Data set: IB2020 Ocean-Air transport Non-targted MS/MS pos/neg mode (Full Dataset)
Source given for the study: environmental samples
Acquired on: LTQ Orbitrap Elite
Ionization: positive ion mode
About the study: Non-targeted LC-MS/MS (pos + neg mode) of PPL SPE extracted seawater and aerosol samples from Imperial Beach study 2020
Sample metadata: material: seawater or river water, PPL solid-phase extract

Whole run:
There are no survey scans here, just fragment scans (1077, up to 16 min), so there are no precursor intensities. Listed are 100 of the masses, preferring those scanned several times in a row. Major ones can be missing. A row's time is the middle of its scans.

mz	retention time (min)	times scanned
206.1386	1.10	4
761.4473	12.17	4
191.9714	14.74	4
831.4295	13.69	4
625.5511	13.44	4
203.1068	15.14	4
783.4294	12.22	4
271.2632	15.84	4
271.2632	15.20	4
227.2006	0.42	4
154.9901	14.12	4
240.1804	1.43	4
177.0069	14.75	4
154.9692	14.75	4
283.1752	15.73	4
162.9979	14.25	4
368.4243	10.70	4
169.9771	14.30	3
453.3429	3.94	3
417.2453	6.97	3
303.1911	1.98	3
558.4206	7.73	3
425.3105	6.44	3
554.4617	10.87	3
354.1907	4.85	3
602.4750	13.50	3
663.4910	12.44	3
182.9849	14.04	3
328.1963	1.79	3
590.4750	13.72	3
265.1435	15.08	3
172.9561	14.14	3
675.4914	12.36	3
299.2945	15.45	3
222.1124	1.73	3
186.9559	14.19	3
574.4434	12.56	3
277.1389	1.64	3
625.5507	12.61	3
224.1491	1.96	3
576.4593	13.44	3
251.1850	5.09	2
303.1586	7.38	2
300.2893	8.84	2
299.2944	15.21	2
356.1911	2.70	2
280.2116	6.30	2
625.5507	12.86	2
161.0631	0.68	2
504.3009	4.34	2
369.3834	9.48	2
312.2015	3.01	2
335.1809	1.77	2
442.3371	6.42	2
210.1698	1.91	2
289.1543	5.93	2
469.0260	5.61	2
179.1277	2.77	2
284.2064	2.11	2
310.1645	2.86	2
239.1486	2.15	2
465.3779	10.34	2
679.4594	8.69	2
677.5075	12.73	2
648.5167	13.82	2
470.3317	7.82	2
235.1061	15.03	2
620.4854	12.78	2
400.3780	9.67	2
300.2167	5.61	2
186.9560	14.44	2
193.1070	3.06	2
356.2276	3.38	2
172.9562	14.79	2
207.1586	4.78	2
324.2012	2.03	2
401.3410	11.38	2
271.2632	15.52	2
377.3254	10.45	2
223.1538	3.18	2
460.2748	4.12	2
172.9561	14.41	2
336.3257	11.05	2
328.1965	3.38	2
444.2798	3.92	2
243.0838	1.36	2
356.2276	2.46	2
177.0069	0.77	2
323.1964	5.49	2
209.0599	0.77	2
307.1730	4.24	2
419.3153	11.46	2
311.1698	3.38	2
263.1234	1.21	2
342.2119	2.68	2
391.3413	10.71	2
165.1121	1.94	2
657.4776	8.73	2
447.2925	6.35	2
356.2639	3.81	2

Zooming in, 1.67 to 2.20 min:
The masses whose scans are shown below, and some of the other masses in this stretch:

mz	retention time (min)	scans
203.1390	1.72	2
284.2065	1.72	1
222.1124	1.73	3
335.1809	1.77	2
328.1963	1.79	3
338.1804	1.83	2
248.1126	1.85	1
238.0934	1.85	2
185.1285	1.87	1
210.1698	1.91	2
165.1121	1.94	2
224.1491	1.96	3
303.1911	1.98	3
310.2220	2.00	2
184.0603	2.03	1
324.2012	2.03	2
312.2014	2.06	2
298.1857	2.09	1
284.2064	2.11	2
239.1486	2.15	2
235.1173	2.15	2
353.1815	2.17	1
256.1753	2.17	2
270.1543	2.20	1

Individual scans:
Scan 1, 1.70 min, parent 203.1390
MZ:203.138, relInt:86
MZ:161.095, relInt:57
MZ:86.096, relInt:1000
Likely formula C9H18N2O3 ([M+H]+, ion C9H19N2O3+).
Fragment ions: 86.096 = C5H12N+; 203.138 = C9H19N2O3+ precursor
Structure candidates for C9H18N2O3 [M+H]+, most likely first: Leu-ala, CC(C)CC(N)C(=O)NC(C)C(=O)O, p=49%; H-ile-ala-oh, CCC(C)C(N)C(=O)NC(C)C(=O)O, p=4%; none of these, p=47%

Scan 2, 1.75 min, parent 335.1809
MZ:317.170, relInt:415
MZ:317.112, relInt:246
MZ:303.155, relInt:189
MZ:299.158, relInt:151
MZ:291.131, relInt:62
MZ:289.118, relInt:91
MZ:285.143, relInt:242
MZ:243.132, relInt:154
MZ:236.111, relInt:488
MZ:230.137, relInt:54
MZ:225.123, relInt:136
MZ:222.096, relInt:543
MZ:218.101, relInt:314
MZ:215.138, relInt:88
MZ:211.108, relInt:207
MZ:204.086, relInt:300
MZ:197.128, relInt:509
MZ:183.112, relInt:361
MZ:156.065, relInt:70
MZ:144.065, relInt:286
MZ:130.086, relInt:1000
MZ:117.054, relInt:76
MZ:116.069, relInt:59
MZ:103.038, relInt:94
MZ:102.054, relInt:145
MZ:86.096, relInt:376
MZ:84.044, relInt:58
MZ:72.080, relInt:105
Likely formula C14H26N2O7 ([M+H]+, ion C14H27N2O7+).
Fragment ions: 72.080 = C4H10N+; 84.044 = C4H6NO+; 86.096 = C5H12N+; 102.054 = C4H8NO2+; 103.038 = C4H7O3+; 116.069 = C5H10NO2+; 117.054 = C5H9O3+; 130.086 = C6H12NO2+; 144.065 = C6H10NO3+; 156.065 = C7H10NO3+; 183.112 = C9H15N2O2+; 197.128 = C10H17N2O2+; 204.086 = C8H14NO5+; 215.138 = C10H19N2O3+; 218.101 = C9H16NO5+; 222.096 = C8H16NO6+; 225.123 = C11H17N2O3+; 230.137 = C11H20NO4+; 236.111 = C9H18NO6+ (loss of C5H9NO); 243.132 = C11H19N2O4+ (loss of C3H8O3); 285.143 = C13H21N2O5+; 317.170 = C14H25N2O6+ (loss of H2O)

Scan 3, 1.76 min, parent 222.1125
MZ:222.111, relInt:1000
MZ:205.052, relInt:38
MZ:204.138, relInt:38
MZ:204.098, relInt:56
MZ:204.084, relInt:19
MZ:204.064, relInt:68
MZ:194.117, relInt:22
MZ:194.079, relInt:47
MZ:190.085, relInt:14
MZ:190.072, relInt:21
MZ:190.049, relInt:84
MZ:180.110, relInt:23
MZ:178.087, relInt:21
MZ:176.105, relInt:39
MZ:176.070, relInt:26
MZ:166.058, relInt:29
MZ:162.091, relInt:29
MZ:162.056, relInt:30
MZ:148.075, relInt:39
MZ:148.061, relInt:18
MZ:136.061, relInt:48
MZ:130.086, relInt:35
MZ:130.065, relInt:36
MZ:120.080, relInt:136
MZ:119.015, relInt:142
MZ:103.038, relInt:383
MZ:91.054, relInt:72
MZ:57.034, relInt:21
The ion is C12H16NO3+. This scan alone may not settle the call.
Fragment ions: 57.034 = C3H5O+; 91.054 = C7H7+; 103.038 = C4H7O3+; 120.080 = C8H10N+; 130.065 = C9H8N+ (loss of C3H8O3); 130.086 = C6H12NO2+ (loss of C6H4O); 148.075 = C9H10NO+ (loss of C3H6O2); 162.091 = C10H12NO+ (loss of C2H4O2); 176.070 = C10H10NO2+ (loss of C2H6O); 194.117 = C11H16NO2+ (loss of CO); 222.111 = C12H16NO3+ precursor
Structure candidates for C12H15NO3 [M+H]+, most likely first: 3-phenyl-2-(propanoylamino)propanoic acid, CCC(=O)NC(Cc1ccccc1)C(=O)O, p=17%; none of these, p=83%

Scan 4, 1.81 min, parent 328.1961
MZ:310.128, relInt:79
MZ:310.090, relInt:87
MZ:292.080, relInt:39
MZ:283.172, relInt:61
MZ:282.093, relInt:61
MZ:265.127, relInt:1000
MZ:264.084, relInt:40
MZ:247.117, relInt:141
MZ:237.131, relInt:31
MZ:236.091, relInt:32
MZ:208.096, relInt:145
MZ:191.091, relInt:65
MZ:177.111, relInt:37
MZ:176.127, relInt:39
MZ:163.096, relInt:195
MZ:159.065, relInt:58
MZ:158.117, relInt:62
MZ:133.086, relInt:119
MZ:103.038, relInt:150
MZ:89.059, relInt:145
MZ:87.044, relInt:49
Best ion formula, uncertain: C13H30NO8+.
Fragment ions: 87.044 = C4H7O2+; 89.059 = C4H9O2+; 103.038 = C4H7O3+; 133.086 = C6H13O3+; 158.117 = C8H16NO2+; 159.065 = C7H11O4+; 163.096 = C7H15O4+; 247.117 = C11H19O6+; 265.127 = C11H21O7+

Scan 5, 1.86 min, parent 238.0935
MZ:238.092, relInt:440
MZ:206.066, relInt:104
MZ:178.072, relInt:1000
Best ion formula, uncertain: C9H12N5O3+.
Fragment ions: 178.072 = C7H8N5O+ (loss of C2H4O2); 206.066 = C8H8N5O2+ (loss of CH4O); 238.092 = C9H12N5O3+ precursor
Structure candidates for C9H11N5O3 [M+H]+, most likely first: COC(=O)C(C)Nc1nc2nc[nH]c2c(=O)[nH]1 (in silico), p=14%; none of these, p=86%

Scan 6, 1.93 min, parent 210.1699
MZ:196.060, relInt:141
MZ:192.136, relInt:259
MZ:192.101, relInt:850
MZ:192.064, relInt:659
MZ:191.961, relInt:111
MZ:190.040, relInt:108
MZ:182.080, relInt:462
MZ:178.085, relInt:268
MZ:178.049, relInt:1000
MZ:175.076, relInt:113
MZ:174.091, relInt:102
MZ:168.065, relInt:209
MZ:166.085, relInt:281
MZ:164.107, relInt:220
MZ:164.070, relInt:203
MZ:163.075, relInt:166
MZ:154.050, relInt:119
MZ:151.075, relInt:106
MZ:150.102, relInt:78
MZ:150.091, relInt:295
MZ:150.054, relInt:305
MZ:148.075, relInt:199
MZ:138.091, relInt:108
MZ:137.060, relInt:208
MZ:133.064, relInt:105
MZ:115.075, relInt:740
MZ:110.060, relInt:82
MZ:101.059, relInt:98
Best ion formula, uncertain: C9H24NO4+. This ion alone may not settle the call.

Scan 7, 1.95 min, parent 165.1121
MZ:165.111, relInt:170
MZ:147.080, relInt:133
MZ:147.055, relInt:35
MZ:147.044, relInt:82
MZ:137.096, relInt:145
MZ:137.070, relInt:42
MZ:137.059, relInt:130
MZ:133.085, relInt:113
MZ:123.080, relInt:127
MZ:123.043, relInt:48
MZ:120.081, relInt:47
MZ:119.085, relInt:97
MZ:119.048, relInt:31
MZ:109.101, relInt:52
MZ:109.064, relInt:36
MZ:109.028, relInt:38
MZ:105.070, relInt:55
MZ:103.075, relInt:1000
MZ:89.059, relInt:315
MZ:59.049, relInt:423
[M+H]+ of C7H16O4; best candidate, uncertain: Triethylene glycol monomethyl ether, COCCOCCOCCO.
Fragment ions: 59.049 = C3H7O+; 89.059 = C4H9O2+ (loss of C3H8O2); 103.075 = C5H11O2+ (loss of C2H6O2); 133.085 = C6H13O3+ (loss of CH4O); 165.111 = C7H17O4+ precursor
Structure candidates for C7H16O4 [M+H]+, most likely first: Triethylene glycol monomethyl ether, COCCOCCOCCO, p=64%; 1-[1-(1-methoxyethoxy)ethoxy]ethanol, COC(C)OC(C)OC(C)O, p=3%; none of these, p=33%

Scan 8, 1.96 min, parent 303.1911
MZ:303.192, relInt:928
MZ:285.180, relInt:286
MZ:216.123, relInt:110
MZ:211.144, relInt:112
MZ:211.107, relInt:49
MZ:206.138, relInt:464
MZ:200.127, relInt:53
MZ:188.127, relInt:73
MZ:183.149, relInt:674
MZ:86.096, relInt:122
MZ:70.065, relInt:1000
Likely formula C14H26N2O5 ([M+H]+, ion C14H27N2O5+). Class: Carboxylic acids and derivatives.
Fragment ions: 70.065 = C4H8N+; 86.096 = C5H12N+; 183.149 = C10H19N2O+; 188.127 = C9H18NO3+; 200.127 = C10H18NO3+; 206.138 = C9H20NO4+ (loss of C5H7NO); 211.144 = C11H19N2O2+ (loss of C3H8O3); 216.123 = C10H18NO4+ (loss of C4H9NO); 285.180 = C14H25N2O4+ (loss of H2O); 303.192 = C14H27N2O5+ precursor
Structure candidates for C14H26N2O5 [M+H]+, most likely first: CCC(C)C(NC(=O)C1CCCN1)C(=O)OCC(O)CO (in silico), p=16%; none of these, p=84%

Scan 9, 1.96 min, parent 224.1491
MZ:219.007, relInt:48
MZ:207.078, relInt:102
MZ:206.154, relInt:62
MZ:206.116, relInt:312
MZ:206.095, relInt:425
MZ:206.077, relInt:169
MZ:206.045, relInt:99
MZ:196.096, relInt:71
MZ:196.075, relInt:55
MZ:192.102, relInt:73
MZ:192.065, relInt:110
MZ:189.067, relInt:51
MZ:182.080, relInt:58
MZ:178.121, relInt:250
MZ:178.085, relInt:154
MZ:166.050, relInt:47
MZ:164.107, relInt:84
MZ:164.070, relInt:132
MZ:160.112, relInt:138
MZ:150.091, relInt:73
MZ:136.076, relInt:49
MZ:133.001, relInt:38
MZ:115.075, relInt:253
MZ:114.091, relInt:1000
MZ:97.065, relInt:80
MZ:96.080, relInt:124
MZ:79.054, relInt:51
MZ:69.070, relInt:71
No annotation.

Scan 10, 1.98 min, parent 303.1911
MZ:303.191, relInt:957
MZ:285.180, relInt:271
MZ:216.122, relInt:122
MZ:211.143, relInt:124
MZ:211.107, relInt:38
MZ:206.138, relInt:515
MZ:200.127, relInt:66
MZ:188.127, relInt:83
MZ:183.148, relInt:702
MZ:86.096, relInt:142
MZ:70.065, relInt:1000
Likely formula C14H26N2O5 ([M+H]+, ion C14H27N2O5+). Class: Carboxylic acids and derivatives.
Fragment ions: 70.065 = C4H8N+; 86.096 = C5H12N+; 183.148 = C10H19N2O+; 188.127 = C9H18NO3+; 200.127 = C10H18NO3+; 206.138 = C9H20NO4+ (loss of C5H7NO); 211.143 = C11H19N2O2+ (loss of C3H8O3); 216.122 = C10H18NO4+ (loss of C4H9NO); 285.180 = C14H25N2O4+ (loss of H2O); 303.191 = C14H27N2O5+ precursor
Structure candidates for C14H26N2O5 [M+H]+, most likely first: CCC(C)C(NC(=O)C1CCCN1)C(=O)OCC(O)CO (in silico), p=16%; none of these, p=84%

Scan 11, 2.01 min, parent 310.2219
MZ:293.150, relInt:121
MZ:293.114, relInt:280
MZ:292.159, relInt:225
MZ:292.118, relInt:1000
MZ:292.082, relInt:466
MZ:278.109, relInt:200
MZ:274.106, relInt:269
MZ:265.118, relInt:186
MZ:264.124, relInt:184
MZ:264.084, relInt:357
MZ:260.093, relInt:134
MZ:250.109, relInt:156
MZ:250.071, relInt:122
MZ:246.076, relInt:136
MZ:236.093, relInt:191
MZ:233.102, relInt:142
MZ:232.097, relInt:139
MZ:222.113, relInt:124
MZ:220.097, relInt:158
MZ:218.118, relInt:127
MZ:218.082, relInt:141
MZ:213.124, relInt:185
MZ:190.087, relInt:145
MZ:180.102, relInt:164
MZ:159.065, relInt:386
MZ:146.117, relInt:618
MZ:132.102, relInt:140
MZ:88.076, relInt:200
Small ions: 146.117 C7H16NO2+, 88.076 C4H10NO+.

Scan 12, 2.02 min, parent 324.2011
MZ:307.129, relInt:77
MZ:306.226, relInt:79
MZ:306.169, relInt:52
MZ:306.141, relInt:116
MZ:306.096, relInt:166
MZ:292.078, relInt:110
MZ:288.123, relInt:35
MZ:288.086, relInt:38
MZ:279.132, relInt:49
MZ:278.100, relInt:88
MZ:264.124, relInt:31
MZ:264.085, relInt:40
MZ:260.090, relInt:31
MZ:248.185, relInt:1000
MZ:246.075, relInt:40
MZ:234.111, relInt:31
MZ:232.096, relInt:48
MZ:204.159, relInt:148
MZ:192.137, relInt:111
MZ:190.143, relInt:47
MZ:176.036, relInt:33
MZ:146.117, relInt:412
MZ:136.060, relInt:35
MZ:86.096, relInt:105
Ranked ion formulas (unconfirmed): C14H30NO7+, score 0.38. Small ions: 146.117 C7H16NO2+, 86.096 C5H12N+.

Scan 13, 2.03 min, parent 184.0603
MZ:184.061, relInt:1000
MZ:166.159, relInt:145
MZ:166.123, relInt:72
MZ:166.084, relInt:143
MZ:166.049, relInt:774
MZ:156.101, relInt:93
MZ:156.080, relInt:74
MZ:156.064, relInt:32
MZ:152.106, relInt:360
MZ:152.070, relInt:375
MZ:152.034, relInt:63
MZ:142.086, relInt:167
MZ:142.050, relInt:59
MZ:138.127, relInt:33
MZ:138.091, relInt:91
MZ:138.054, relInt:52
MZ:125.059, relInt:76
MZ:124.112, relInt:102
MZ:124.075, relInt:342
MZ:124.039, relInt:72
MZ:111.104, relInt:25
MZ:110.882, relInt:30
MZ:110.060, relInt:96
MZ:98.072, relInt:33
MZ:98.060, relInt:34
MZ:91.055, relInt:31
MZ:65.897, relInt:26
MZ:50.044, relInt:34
Likely formula C8H9NO4 ([M+H]+, ion C8H10NO4+).

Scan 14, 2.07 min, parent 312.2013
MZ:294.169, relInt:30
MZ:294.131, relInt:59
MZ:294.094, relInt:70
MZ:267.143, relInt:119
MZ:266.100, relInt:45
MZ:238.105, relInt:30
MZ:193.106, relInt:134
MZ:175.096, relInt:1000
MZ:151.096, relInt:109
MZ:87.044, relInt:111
Best ion formula, uncertain: C13H30NO7+.

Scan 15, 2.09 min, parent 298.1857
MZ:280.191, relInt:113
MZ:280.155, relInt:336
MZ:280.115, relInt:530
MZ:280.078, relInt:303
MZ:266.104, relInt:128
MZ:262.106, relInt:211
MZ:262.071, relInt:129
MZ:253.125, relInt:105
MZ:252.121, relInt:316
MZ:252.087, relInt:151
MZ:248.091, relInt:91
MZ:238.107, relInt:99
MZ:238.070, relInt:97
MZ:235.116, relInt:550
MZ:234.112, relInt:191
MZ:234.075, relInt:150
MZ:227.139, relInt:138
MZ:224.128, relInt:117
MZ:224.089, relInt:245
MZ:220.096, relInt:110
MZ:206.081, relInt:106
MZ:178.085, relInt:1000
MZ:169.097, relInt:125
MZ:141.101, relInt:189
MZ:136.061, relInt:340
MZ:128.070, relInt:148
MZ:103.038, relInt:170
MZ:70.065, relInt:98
The ion is C12H28NO7+. This scan alone may not settle the call.

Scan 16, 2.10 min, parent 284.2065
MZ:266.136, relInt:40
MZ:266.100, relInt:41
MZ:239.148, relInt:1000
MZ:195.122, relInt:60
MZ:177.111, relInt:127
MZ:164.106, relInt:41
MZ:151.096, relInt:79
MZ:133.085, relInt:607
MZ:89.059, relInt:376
Likely formula C12H26O6 ([M+NH4]+, ion C12H30NO6+).
Fragment ions: 89.059 = C4H9O2+; 133.085 = C6H13O3+; 151.096 = C6H15O4+; 195.122 = C8H19O5+ (loss of C4H11NO); 239.148 = C10H23O6+ (loss of C2H7N)
Structure candidates for C12H26O6 [M+NH4]+, most likely first: 3,6,9,12,15-Pentaoxaheptadecan-1-ol, CCOCCOCCOCCOCCOCCO, p=51%; none of these, p=49%

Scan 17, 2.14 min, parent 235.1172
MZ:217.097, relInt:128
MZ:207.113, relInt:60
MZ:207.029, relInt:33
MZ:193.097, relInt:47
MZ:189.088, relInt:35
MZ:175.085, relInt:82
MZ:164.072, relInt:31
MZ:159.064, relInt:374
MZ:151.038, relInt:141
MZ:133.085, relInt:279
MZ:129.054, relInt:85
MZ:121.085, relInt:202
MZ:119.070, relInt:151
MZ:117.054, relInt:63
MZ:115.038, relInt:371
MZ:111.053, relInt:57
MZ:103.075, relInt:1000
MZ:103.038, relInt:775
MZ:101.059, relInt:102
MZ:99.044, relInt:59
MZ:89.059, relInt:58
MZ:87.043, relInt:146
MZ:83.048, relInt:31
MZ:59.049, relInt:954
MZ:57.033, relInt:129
Ranked ion formulas (unconfirmed): C10H19O6+, score 0.87. The first would be C10H18O6 as [M+H]+. Under C10H19O6+: fragment formulas: 159.064 C7H11O4+, 151.038 C8H7O3+, 133.085 C6H13O3+, 129.054 C6H9O3+, 121.085 C5H13O3+, 119.070 C5H11O3+, 117.054 C5H9O3+, 115.038 C5H7O3+, 103.075 C5H11O2+, 103.038 C4H7O3+, 101.059 C5H9O2+, 99.044 C5H7O2+, 89.059 C4H9O2+, 87.043 C4H7O2+, 59.049 C3H7O+, 57.033 C3H5O+. Losses from the precursor: C5H8O4 to 103.075.

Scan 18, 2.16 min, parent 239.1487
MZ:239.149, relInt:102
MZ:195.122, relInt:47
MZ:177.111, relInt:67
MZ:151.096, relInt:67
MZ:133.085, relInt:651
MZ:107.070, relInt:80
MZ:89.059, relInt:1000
The ion is C10H23O6+. Class: Organooxygen compounds. Possibly formed in the source.
Fragment ions: 89.059 = C4H9O2+; 107.070 = C4H11O3+; 133.085 = C6H13O3+; 151.096 = C6H15O4+ (loss of C4H8O2); 177.111 = C8H17O4+ (loss of C2H6O2); 195.122 = C8H19O5+ (loss of C2H4O); 239.149 = C10H23O6+ precursor

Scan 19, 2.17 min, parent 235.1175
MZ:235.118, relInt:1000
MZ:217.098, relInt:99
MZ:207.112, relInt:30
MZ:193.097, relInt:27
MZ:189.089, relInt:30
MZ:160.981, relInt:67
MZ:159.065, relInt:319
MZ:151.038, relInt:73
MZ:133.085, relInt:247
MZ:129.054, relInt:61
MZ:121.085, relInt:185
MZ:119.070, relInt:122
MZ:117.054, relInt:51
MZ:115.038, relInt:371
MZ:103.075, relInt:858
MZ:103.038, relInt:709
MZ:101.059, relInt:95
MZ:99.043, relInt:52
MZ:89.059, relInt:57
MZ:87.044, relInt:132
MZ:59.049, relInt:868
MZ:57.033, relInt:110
Likely formula C10H18O6 ([M+H]+, ion C10H19O6+).
Fragment ions: 57.033 = C3H5O+; 59.049 = C3H7O+; 87.044 = C4H7O2+; 89.059 = C4H9O2+; 99.043 = C5H7O2+; 101.059 = C5H9O2+; 103.038 = C4H7O3+; 103.075 = C5H11O2+; 115.038 = C5H7O3+; 117.054 = C5H9O3+; 119.070 = C5H11O3+; 121.085 = C5H13O3+; 129.054 = C6H9O3+; 133.085 = C6H13O3+; 151.038 = C8H7O3+; 159.065 = C7H11O4+ (loss of C3H8O2); 235.118 = C10H19O6+ precursor

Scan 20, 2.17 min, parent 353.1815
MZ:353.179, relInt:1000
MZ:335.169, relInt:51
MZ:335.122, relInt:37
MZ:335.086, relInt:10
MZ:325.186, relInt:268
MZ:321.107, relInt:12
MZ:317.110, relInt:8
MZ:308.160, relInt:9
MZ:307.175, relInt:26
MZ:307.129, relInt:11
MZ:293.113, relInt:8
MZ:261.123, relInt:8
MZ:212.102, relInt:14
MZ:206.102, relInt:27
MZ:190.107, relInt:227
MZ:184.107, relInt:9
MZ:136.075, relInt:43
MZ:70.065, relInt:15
Best ion formula, uncertain: C16H25N4O5+.
Fragment ions: 70.065 = C4H8N+; 136.075 = C8H10NO+; 190.107 = C8H16NO4+; 206.102 = C8H16NO5+; 212.102 = C9H14N3O3+; 307.175 = C15H23N4O3+ (loss of CH2O2); 325.186 = C15H25N4O4+ (loss of CO); 353.179 = C16H25N4O5+ precursor

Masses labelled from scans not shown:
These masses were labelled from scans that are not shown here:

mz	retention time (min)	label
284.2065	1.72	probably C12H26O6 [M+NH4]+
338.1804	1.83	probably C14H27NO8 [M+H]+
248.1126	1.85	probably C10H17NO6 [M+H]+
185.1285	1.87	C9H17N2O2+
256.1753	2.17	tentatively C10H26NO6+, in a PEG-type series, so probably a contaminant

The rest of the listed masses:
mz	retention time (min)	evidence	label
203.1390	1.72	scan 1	probably C9H18N2O3 [M+H]+
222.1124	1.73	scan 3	probably C12H16NO3+
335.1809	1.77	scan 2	probably C14H26N2O7 [M+H]+
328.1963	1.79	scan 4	tentatively C13H30NO8+
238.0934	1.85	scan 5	tentatively C9H12N5O3+
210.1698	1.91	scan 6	tentatively C9H24NO4+
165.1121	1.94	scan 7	tentatively Triethylene glycol monomethyl ether, C7H16O4 [M+H]+, usually a lab contaminant
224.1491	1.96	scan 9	unassigned
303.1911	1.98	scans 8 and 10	probably C14H26N2O5 [M+H]+
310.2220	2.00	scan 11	unassigned
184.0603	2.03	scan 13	probably C8H9NO4 [M+H]+
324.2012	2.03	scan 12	unassigned
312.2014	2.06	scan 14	tentatively C13H30NO7+, in a PEG-type series, so probably a contaminant
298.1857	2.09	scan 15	probably C12H28NO7+
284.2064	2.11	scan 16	probably C12H26O6 [M+NH4]+
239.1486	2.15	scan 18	C10H23O6+, in a PEG-type series, so probably a contaminant
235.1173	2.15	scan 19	probably C10H18O6 [M+H]+
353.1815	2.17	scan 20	tentatively C16H25N4O5+
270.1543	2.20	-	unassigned